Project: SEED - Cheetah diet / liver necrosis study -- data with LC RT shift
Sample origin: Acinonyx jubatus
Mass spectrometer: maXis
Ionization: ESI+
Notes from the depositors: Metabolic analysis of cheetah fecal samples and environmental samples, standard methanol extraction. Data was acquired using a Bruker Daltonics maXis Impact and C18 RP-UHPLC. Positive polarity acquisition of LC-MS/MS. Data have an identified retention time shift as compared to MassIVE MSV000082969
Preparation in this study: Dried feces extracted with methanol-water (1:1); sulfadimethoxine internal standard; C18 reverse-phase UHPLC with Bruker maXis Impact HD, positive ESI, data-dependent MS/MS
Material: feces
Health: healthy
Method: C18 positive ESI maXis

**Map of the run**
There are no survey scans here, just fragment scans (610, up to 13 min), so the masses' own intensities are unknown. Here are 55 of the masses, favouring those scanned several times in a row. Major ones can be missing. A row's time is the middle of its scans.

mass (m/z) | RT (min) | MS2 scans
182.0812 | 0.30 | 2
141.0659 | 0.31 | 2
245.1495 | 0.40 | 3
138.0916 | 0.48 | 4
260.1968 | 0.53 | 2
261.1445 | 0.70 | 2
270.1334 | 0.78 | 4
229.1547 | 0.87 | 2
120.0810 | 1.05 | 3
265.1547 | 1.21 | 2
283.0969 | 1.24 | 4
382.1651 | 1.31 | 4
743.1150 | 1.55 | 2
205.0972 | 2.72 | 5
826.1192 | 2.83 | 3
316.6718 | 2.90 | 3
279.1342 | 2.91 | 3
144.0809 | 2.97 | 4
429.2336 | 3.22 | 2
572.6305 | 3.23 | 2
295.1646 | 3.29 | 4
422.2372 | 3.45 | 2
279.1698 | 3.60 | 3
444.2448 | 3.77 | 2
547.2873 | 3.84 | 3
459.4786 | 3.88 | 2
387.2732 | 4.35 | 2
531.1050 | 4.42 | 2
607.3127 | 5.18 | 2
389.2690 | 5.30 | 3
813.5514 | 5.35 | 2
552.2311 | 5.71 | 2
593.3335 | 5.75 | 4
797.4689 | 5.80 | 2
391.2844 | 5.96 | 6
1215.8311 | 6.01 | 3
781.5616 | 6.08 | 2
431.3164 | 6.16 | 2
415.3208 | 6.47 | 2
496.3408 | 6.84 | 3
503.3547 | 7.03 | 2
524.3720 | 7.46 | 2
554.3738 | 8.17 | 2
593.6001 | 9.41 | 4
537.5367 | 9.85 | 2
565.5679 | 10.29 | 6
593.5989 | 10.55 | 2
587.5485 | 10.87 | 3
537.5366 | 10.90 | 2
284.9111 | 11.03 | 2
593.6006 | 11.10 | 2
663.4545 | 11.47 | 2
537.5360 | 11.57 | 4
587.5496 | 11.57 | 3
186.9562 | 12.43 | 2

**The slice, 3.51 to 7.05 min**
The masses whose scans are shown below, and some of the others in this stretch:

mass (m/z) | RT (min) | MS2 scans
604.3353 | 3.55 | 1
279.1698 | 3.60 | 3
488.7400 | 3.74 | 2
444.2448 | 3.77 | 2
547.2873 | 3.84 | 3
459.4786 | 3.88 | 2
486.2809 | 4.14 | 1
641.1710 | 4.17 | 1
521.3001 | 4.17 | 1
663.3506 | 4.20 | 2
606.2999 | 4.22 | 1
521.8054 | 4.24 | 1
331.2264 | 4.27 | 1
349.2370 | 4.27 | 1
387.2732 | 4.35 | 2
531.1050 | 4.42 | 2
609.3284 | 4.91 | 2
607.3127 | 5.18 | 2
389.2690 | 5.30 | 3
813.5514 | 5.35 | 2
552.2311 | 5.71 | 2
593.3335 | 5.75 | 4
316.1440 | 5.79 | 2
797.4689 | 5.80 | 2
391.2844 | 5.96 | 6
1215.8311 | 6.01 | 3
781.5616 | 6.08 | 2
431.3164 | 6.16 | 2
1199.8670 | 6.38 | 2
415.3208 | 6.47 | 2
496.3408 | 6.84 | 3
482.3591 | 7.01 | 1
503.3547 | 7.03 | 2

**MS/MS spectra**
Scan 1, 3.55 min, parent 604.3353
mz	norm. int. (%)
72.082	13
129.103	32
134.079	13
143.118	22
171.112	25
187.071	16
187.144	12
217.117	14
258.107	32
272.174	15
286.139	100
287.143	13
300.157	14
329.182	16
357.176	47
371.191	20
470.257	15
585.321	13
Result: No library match. Formula: undetermined. Low-mass fragments fit 143.118 C7H15N2O+, 129.103 C6H13N2O+.

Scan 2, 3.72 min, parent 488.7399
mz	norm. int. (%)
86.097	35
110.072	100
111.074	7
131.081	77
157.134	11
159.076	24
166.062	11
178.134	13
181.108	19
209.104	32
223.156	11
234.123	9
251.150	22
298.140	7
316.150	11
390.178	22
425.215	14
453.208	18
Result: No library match. Formula: undetermined. Low-mass fragments fit 159.076 C6H11N2O3+, 157.134 C8H17N2O+, 131.081 C5H11N2O2+, 110.072 C5H8N3+, 86.097 C5H12N+.

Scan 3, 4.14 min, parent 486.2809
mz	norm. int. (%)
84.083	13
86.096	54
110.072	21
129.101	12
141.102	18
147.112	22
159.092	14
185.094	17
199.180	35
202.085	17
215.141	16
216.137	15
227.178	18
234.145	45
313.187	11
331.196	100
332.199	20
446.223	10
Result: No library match. Formula: undetermined. Low-mass fragments fit 159.092 C10H11N2+, 141.102 C7H13N2O+, 110.072 C5H8N3+, 86.096 C5H12N+.

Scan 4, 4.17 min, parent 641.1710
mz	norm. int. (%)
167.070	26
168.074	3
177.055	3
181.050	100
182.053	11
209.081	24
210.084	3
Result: Tentative composition C28H33O17+. Confidence 0.67.
Annotated peaks: 209.081 C11H13O4+ | 181.050 C9H9O4+ | 167.070 C9H11O3+

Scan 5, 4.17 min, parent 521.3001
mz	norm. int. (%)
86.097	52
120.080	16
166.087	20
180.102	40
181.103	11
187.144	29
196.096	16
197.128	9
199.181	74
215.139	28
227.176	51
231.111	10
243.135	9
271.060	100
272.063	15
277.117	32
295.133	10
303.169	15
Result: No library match. Formula: undetermined. Low-mass fragments fit 166.087 C9H12NO2+, 120.080 C8H10N+, 86.097 C5H12N+.

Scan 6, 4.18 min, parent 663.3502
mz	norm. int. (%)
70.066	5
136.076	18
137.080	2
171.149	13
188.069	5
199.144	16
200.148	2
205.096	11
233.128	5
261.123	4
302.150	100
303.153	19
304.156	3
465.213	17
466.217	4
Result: [M+H]+ of C35H46N6O7; probably Tynorphin, CC(C)C(N)C(=O)NC(C(=O)NC(Cc1ccc(O)cc1)C(=O)N1CCCC1C(=O)NC(Cc1c[nH]c2ccccc12)C(=O)O)C(C)C or a near isomer. Confidence 0.76. Class: Polypeptides.
Annotated peaks: 465.213 C25H29N4O5+ | 302.150 C16H20N3O3+ | 261.123 C14H17N2O3+ | 233.128 C13H17N2O2+ | 205.096 C9H11N5O+• | 199.144 C10H19N2O2+ | 171.149 C9H19N2O+ | 136.076 C8H10NO+ | 70.066 C4H8N+

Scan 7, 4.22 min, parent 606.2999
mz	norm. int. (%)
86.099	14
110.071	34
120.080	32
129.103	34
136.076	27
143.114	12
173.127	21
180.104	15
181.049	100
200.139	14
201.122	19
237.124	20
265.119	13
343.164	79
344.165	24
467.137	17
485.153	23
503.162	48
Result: Tentative composition C33H41N4O7+. The selected precursor is its M+1 isotope peak. Confidence 0.52.

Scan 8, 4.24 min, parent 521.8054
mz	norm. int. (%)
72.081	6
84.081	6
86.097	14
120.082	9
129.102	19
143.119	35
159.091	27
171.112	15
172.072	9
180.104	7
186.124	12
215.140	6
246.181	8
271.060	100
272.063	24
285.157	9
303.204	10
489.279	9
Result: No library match. Formula: undetermined. Low-mass fragments fit 172.072 C6H10N3O3+, 143.119 C7H15N2O+, 129.102 C6H13N2O+, 84.081 C5H10N+, 72.081 C4H10N+.

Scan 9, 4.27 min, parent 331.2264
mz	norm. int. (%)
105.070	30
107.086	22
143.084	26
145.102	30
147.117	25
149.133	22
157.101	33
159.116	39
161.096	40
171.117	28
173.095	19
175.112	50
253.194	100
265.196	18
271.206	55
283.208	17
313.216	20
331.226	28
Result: Ion formula C21H31O3+; adduct and structure open. Confidence 1.00.
Annotated peaks: 331.226 precursor | 313.216 C21H29O2+ (loss of H2O) | 271.206 C19H27O+ (loss of C2H4O2) | 265.196 C20H25+ | 175.112 C12H15O+ | 171.117 C13H15+ | 161.096 C11H13O+ | 159.116 C12H15+ | 157.101 C12H13+ | 149.133 C11H17+ | 147.117 C11H15+ | 145.102 C11H13+ | 107.086 C8H11+ | 105.070 C8H9+
Chance of each structure for C21H30O3 [M+H]+: 0.11 CC(=O)OC1CCC2(C)C(CCC3C4=CCC(=O)C4(C)CCC32)C1 | 0.07 CC(=O)OC1CCC2(C)C(CCC3C4=CC(=O)CC4(C)CCC32)C1 | 0.05 CC(=O)OC1CCC2(C)C(CCC3C4CCC(=O)C(C)=C4CC32)C1 | 0.04 CC(=O)OC1CCC2(C)C3=CC(=O)C4(C)CCCC4C3CCC2C1 | 0.73 something else

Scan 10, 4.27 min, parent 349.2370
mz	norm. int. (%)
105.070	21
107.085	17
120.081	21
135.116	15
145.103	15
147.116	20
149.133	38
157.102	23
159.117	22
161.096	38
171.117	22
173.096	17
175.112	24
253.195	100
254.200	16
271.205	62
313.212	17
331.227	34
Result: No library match. Formula: undetermined. Precursor loses H2O to 331.227. Low-mass fragments fit 171.117 C13H15+, 159.117 C12H15+, 149.133 C11H17+, 120.081 C8H10N+, 107.085 C8H11+, 105.070 C8H9+.

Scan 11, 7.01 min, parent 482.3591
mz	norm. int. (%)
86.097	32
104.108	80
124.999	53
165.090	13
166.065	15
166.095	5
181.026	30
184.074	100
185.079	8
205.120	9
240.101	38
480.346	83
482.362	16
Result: Probably LPC O-16:0, C24H52NO6P, as [M+H]+. Confidence 0.73.
Annotated peaks: 482.362 precursor | 240.101 C8H19NO5P+ | 184.074 C5H15NO4P+ | 181.026 C5H10O5P+ | 165.090 C10H13O2+ | 124.999 C2H6O4P+ | 104.108 C5H14NO+ | 86.097 C5H12N+

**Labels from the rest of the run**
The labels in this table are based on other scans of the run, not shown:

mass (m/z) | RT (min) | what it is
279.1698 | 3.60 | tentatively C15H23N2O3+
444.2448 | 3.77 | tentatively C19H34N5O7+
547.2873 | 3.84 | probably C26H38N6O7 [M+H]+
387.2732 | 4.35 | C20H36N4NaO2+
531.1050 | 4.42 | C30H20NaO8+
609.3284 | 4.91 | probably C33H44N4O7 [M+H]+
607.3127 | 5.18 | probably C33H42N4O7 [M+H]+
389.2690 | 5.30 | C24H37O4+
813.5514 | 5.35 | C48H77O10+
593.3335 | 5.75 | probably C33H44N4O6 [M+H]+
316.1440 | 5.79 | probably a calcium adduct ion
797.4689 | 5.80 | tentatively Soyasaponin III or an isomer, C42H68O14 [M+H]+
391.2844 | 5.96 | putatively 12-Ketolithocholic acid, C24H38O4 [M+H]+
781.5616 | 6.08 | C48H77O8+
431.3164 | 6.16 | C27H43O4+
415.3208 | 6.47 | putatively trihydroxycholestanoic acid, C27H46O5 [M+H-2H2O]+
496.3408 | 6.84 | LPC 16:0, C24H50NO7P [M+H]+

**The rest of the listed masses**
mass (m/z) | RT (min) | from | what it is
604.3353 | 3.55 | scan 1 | unassigned
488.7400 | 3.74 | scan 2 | unassigned
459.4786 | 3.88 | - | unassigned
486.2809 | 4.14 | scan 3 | unassigned
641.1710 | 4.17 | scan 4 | tentatively C28H33O17+
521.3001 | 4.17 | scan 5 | unassigned
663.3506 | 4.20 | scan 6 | likely Tynorphin or an isomer, C35H46N6O7 [M+H]+
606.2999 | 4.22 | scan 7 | perhaps an isotope peak of C33H41N4O7+
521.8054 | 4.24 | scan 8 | unassigned
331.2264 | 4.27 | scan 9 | C21H31O3+
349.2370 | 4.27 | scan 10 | unassigned
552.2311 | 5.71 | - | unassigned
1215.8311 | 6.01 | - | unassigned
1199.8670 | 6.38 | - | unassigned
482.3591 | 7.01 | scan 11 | likely LPC O-16:0, C24H52NO6P [M+H]+
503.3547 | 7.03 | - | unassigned